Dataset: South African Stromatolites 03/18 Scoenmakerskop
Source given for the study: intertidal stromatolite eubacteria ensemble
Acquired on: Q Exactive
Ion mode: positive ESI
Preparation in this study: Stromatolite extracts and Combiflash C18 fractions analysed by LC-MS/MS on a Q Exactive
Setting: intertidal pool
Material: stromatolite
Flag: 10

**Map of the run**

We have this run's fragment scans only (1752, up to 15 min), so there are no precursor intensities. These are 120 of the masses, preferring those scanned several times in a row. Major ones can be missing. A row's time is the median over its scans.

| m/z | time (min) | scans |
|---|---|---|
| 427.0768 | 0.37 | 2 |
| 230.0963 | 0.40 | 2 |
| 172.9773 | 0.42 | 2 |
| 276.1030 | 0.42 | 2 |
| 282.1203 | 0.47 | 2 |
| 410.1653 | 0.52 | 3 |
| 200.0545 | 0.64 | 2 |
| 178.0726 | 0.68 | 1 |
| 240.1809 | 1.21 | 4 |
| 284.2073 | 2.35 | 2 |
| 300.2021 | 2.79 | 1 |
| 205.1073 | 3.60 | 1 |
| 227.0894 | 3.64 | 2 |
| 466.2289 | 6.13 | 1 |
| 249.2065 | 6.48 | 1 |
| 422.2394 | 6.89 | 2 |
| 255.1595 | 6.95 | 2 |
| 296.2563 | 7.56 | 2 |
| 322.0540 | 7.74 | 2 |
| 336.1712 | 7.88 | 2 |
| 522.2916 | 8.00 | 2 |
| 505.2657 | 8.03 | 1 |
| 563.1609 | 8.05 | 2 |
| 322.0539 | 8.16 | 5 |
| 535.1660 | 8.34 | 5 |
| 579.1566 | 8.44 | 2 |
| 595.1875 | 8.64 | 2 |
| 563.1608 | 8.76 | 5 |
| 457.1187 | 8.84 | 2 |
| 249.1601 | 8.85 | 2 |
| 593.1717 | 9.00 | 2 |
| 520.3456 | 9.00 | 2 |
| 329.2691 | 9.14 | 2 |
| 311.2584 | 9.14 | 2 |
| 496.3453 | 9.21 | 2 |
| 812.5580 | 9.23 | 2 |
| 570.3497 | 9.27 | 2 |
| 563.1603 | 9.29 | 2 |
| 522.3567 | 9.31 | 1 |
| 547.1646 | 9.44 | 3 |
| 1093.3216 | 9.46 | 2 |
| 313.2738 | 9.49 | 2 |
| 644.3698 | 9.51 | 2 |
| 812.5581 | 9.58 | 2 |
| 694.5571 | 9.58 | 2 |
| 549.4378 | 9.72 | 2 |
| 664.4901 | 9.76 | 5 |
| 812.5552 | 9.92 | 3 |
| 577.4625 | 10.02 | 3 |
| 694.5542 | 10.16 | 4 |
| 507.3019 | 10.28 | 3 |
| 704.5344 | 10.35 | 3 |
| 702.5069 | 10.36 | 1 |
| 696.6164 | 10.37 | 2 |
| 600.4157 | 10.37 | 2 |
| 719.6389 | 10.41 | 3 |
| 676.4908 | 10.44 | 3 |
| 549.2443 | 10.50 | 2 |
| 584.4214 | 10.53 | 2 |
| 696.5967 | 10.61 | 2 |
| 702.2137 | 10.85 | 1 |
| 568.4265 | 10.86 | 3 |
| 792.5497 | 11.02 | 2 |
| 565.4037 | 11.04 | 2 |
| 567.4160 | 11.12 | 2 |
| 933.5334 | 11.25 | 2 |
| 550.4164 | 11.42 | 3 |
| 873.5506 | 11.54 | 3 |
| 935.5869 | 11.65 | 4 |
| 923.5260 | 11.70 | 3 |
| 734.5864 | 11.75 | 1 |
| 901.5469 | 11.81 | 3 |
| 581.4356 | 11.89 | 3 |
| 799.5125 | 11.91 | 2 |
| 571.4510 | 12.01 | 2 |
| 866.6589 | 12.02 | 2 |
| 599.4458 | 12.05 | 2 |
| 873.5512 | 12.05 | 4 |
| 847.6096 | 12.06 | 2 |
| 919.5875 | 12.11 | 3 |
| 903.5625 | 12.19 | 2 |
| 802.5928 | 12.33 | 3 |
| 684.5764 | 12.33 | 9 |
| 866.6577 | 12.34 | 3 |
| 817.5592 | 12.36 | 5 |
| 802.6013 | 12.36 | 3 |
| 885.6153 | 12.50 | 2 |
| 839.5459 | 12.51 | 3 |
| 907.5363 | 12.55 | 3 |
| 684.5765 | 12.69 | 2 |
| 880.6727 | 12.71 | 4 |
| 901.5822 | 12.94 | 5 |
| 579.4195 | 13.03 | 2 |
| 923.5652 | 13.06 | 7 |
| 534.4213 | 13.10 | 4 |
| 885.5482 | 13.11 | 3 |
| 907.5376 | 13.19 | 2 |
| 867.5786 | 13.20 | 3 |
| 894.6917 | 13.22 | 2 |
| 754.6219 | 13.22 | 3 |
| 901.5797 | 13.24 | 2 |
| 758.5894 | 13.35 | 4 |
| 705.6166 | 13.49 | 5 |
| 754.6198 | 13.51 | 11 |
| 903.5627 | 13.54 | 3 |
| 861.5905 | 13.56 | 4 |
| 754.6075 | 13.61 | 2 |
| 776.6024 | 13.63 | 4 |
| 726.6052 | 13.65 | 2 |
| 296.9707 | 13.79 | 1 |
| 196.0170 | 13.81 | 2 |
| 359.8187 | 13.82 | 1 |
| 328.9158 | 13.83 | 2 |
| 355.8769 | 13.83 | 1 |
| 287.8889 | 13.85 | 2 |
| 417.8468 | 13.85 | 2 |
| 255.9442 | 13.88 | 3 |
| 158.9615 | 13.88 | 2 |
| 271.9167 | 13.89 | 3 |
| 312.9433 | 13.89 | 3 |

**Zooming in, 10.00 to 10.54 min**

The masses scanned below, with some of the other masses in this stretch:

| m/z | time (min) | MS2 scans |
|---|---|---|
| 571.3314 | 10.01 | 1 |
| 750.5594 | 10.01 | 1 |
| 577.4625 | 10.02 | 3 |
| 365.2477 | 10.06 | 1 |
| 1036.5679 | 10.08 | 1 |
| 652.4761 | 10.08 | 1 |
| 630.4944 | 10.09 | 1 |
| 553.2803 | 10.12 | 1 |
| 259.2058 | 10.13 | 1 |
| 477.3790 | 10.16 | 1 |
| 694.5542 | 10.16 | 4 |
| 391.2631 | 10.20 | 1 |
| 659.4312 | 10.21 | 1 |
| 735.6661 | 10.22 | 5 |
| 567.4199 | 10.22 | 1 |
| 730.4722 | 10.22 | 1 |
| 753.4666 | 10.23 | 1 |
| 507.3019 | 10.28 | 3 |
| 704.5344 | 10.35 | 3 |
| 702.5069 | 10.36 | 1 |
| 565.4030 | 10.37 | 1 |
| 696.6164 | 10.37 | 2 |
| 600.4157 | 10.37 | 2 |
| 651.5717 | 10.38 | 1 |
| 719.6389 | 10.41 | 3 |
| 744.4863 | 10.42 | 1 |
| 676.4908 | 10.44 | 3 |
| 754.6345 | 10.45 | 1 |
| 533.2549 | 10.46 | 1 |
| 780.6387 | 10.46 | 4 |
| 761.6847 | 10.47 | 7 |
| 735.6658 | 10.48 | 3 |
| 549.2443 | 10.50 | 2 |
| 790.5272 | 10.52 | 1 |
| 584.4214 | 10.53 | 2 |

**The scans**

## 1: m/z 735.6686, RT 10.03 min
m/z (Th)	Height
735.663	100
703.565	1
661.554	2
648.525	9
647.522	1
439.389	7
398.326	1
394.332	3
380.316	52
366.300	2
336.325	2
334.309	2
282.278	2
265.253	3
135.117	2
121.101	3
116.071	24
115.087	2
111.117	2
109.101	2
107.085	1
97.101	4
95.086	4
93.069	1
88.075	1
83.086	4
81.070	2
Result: By mass alone: 121.101 C9H13+, 116.071 C5H10NO2+, 97.101 C7H13+, 95.086 C7H11+, 83.086 C6H11+. Formula: undetermined. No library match.

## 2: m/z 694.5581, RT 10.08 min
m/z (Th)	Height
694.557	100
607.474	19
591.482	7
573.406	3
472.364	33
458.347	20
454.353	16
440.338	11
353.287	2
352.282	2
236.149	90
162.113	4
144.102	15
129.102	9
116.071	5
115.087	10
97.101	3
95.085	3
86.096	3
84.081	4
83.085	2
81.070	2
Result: By mass alone: 144.102 C7H14NO2+, 129.102 C6H13N2O+, 116.071 C5H10NO2+, 115.087 C5H11N2O+. Formula: undetermined. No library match.

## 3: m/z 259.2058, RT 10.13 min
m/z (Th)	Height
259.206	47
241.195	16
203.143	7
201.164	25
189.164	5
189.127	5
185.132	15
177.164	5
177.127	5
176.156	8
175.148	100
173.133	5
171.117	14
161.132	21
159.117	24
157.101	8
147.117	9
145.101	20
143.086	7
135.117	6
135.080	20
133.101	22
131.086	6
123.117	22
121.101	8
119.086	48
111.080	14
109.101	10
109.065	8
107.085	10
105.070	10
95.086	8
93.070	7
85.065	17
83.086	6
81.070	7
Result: Composition C18H27O+; not identified further. May be an in-source fragment. Estimated probability 1.00.
Annotated peaks:
81.070 C6H9+
83.086 C6H11+
85.065 C5H9O+
93.070 C7H9+
95.086 C7H11+
105.070 C8H9+
107.085 C8H11+
109.065 C7H9O+
109.101 C8H13+
111.080 C7H11O+
119.086 C9H11+
121.101 C9H13+
123.117 C9H15+
131.086 C10H11+
133.101 C10H13+
135.080 C9H11O+
135.117 C10H15+
143.086 C11H11+
145.101 C11H13+
147.117 C11H15+
157.101 C12H13+
159.117 C12H15+
161.132 C12H17+ (C6H10O lost)
171.117 C13H15+ (C5H12O lost)
173.133 C13H17+ (C5H10O lost)
175.148 C13H19+ (C5H8O lost)
177.127 C12H17O+ (C6H10 lost)
177.164 C13H21+ (C5H6O lost)
185.132 C14H17+ (C4H10O lost)
189.127 C13H17O+ (C5H10 lost)
189.164 C14H21+ (C4H6O lost)
201.164 C15H21+ (C3H6O lost)
203.143 C14H19O+ (C4H8 lost)
241.195 C18H25+ (H2O lost)
259.206 C18H27O+ precursor

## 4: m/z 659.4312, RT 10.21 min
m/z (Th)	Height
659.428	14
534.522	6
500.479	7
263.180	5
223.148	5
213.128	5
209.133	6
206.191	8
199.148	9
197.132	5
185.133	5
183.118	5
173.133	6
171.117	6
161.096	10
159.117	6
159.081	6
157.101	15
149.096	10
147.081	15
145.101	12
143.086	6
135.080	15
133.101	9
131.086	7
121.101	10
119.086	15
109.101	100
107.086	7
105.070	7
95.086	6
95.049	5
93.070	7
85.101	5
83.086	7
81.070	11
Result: Putatively Fucoxanthin (C42H58O6, [M+H]+): C1C(O)CC(C)(C)C2(CC(=O)C(C)=CC=CC(C)=CC=CC=C(C)C=CC=C(C)C=C=C3C(C)(C)CC(OC(C)=O)CC3(C)O)OC12C.
Annotated peaks:
81.070 C6H9+
93.070 C7H9+
95.049 C6H7O+
95.086 C7H11+
105.070 C8H9+
107.086 C8H11+
109.101 C8H13+
119.086 C9H11+
121.101 C9H13+
131.086 C10H11+
133.101 C10H13+
135.080 C9H11O+
143.086 C11H11+
145.101 C11H13+
147.081 C10H11O+
149.096 C10H13O+
157.101 C12H13+
159.081 C11H11O+
159.117 C12H15+
161.096 C11H13O+
171.117 C13H15+
173.133 C13H17+
183.118 C14H15+
185.133 C14H17+
197.132 C15H17+
199.148 C15H19+
209.133 C16H17+
213.128 C15H17O+
223.148 C17H19+
263.180 C20H23+
659.428 C42H59O6+ precursor

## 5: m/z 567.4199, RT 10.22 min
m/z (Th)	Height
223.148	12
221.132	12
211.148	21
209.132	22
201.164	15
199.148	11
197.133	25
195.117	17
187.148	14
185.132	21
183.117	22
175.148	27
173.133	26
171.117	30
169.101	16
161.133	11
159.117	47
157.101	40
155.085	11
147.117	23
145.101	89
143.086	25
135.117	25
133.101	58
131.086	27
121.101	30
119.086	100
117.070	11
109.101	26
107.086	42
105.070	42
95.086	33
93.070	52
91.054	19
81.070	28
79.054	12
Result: Composition C40H55O2+; not identified further. Estimated probability 1.00.
Annotated peaks:
79.054 C6H7+
81.070 C6H9+
91.054 C7H7+
93.070 C7H9+
95.086 C7H11+
105.070 C8H9+
107.086 C8H11+
109.101 C8H13+
117.070 C9H9+
119.086 C9H11+
121.101 C9H13+
131.086 C10H11+
133.101 C10H13+
135.117 C10H15+
143.086 C11H11+
145.101 C11H13+
147.117 C11H15+
155.085 C12H11+
157.101 C12H13+
159.117 C12H15+
161.133 C12H17+
169.101 C13H13+
171.117 C13H15+
173.133 C13H17+
175.148 C13H19+
183.117 C14H15+
185.132 C14H17+
187.148 C14H19+
195.117 C15H15+
197.133 C15H17+
199.148 C15H19+
201.164 C15H21+
209.132 C16H17+
211.148 C16H19+
221.132 C17H17+
223.148 C17H19+

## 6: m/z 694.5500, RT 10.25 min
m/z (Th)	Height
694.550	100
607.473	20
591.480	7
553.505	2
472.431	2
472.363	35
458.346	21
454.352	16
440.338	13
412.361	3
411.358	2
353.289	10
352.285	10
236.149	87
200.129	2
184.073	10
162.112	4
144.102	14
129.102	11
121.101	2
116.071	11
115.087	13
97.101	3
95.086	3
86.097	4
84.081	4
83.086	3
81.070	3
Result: By mass alone: 129.102 C6H13N2O+, 116.071 C5H10NO2+, 115.087 C5H11N2O+. Formula: undetermined. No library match.

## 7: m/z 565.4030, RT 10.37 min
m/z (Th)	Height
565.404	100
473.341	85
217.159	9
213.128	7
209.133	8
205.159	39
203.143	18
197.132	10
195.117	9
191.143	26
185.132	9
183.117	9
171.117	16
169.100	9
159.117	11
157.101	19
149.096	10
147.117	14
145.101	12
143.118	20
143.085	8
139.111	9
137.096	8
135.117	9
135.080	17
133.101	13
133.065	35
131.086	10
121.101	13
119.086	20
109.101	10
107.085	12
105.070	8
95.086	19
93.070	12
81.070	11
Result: [M+H]+ of C40H52O2: Canthaxanthin (Euglenanone), CC(C=CC=C(C)C=CC1=C(C)C(=O)CCC1(C)C)=CC=CC=C(C)C=CC=C(C)C=CC1=C(C)C(=O)CCC1(C)C, or an isomer much like it. Estimated probability 0.94.
Candidates for C40H52O2 [M+H]+, with the chance of each:
Canthaxanthin (Euglenanone), CC(C=CC=C(C)C=CC1=C(C)C(=O)CCC1(C)C)=CC=CC=C(C)C=CC=C(C)C=CC1=C(C)C(=O)CCC1(C)C: 0.16
CC(C=CC=C(C)C=CC1=CC(=O)C(C)CC1(C)C)=CC=CC=C(C)C=CC=C(C)C=CC1=C(C)C(=O)CCC1(C)C: 0.06
CC(C=CC=C(C)C=CC1=C(C)CC(=O)CC1(C)C)=CC=CC=C(C)C=CC=C(C)C=CC1=C(C)CC(=O)CC1(C)C: 0.05
CC(=O)C1=C(C=CC(C)=CC=CC(C)=CC=CC=C(C)C=CC=C(C)C=CC2=C(C(C)=O)CCC2(C)C)C(C)(C)CC1: 0.04
other: 0.69
Annotated peaks:
81.070 C6H9+
93.070 C7H9+
95.086 C7H11+
105.070 C8H9+
107.085 C8H11+
109.101 C8H13+
119.086 C9H11+
121.101 C9H13+
131.086 C10H11+
133.065 C9H9O+
133.101 C10H13+
135.080 C9H11O+
135.117 C10H15+
137.096 C9H13O+
139.111 C9H15O+
143.085 C11H11+
145.101 C11H13+
147.117 C11H15+
149.096 C10H13O+
157.101 C12H13+
159.117 C12H15+
171.117 C13H15+
183.117 C14H15+
185.132 C14H17+
191.143 C13H19O+
195.117 C15H15+
197.132 C15H17+
203.143 C14H19O+
205.159 C14H21O+
209.133 C16H17+
213.128 C15H17O+
217.159 C15H21O+
473.341 C33H45O2+ (C7H8 lost)
565.404 C40H53O2+ precursor

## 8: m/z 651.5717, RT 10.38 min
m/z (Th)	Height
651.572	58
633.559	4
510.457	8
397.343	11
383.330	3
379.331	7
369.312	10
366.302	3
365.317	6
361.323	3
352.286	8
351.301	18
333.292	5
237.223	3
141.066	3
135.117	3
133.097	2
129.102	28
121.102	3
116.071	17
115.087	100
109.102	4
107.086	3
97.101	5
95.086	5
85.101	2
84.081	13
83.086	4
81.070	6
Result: By mass alone: 129.102 C6H13N2O+, 116.071 C5H10NO2+, 115.087 C5H11N2O+, 95.086 C7H11+, 84.081 C5H10N+, 81.070 C6H9+. Formula: undetermined. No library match.

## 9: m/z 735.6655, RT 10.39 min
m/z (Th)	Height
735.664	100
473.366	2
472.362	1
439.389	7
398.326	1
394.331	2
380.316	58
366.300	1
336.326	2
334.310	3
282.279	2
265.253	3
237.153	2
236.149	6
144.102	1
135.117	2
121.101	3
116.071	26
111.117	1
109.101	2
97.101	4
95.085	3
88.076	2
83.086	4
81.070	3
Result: By mass alone: 116.071 C5H10NO2+, 97.101 C7H13+, 95.085 C7H11+, 83.086 C6H11+. Ranked ion formulas (unconfirmed): C45H87N2O5+, score 0.15. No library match.

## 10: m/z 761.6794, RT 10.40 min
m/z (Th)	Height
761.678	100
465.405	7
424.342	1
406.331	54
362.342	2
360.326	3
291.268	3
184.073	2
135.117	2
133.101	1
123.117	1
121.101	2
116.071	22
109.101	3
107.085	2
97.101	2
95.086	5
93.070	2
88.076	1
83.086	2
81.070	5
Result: By mass alone: 116.071 C5H10NO2+, 109.101 C8H13+, 95.086 C7H11+, 81.070 C6H9+. Formula: undetermined. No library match.

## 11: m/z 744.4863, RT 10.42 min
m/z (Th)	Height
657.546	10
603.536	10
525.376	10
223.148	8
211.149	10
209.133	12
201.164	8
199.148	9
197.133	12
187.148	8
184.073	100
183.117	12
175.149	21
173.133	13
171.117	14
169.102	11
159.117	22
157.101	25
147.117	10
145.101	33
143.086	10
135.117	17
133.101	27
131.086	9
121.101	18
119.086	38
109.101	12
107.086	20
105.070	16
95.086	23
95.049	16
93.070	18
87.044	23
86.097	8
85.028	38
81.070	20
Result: By mass alone: 173.133 C13H17+, 171.117 C13H15+, 169.102 C13H13+, 159.117 C12H15+, 157.101 C12H13+, 147.117 C11H15+, 145.101 C11H13+, 143.086 C11H11+, 135.117 C10H15+, 133.101 C10H13+, 131.086 C10H11+, 121.101 C9H13+, 119.086 C9H11+, 109.101 C8H13+, 107.086 C8H11+, 105.070 C8H9+, 95.086 C7H11+, 95.049 C6H7O+, 93.070 C7H9+, 87.044 C4H7O2+, 86.097 C5H12N+, 85.028 C4H5O2+, 81.070 C6H9+. Ranked ion formulas (unconfirmed): C46H66NO7+, score 0.11. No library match.

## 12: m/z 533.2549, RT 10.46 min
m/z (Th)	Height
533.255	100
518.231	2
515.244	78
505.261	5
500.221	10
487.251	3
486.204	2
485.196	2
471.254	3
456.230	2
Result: Likely formula C33H32N4O3 ([M+H]+, ion C33H33N4O3+). Estimated probability 0.81. Class: Tetrapyrroles and derivatives.
Annotated peaks:
471.254 C32H31N4+ (CH2O3 lost)
487.251 C32H31N4O+ (CH2O2 lost)
500.221 C32H28N4O2+•
505.261 C32H33N4O2+ (CO lost)
515.244 C33H31N4O2+ (H2O lost)
533.255 C33H33N4O3+ precursor

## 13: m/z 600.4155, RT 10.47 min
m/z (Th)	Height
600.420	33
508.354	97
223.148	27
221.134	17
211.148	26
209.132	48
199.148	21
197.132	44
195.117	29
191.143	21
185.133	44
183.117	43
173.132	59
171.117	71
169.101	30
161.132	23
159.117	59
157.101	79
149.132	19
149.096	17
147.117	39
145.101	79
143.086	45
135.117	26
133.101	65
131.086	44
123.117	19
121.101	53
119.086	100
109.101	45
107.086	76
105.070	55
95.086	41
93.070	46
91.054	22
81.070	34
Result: Ion formula probably C40H55O4+. The selected precursor is its M+1 isotope peak. Estimated probability 0.77.

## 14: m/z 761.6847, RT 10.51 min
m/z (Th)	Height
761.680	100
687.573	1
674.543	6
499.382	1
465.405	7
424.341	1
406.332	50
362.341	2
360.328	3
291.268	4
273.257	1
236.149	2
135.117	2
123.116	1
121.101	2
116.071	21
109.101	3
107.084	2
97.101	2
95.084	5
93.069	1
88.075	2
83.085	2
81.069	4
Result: By mass alone: 116.071 C5H10NO2+, 109.101 C8H13+. Formula: undetermined. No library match.

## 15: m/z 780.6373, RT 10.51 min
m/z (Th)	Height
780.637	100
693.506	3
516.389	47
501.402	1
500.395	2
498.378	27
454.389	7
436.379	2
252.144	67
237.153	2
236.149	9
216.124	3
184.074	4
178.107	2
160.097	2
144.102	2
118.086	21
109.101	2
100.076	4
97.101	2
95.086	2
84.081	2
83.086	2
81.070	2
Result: Ion formula probably C46H86NO8+. Estimated probability 0.62.
Annotated peaks:
100.076 C5H10NO+
118.086 C5H12NO2+
216.124 C10H18NO4+
236.149 C10H22NO5+
252.144 C10H22NO6+
454.389 C27H52NO4+
498.378 C28H52NO6+
516.389 C28H54NO7+
780.637 C46H86NO8+ precursor

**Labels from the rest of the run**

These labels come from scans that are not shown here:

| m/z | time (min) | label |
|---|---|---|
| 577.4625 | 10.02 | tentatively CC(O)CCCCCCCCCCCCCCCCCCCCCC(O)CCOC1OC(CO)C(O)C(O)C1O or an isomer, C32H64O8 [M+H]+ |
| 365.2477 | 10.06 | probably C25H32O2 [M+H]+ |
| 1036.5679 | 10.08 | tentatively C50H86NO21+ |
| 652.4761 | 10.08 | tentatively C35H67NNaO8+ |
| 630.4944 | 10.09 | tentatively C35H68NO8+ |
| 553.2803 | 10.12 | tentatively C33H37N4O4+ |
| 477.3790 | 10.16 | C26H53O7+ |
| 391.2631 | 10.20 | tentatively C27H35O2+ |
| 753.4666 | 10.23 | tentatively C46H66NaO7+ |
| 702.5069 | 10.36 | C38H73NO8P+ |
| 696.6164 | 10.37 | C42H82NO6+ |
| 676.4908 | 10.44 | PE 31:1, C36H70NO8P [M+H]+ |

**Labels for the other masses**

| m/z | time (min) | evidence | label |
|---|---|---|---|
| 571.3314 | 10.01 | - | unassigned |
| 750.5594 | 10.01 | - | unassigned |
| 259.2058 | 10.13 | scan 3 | C18H27O+ |
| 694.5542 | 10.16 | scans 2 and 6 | unassigned |
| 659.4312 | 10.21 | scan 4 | putatively Fucoxanthin, C42H58O6 [M+H]+ |
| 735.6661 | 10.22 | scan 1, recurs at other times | unassigned (perhaps background, or a peak's tail) |
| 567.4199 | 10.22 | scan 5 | C40H55O2+ |
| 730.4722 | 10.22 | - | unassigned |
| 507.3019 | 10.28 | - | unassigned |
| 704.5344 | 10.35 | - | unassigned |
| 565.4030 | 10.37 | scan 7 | Canthaxanthin (Euglenanone) or an isomer, C40H52O2 [M+H]+ |
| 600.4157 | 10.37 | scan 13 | perhaps an isotope peak of C40H55O4+ |
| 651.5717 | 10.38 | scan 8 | unassigned |
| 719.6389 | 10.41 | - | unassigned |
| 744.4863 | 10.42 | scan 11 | unassigned |
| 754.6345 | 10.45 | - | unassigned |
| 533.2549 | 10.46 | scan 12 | probably C33H32N4O3 [M+H]+ |
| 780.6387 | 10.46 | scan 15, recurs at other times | tentatively C46H86NO8+ (perhaps background, or a peak's tail) |
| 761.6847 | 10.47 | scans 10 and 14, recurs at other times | unassigned (perhaps background, or a peak's tail) |
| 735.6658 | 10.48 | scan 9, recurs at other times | unassigned (perhaps background, or a peak's tail) |
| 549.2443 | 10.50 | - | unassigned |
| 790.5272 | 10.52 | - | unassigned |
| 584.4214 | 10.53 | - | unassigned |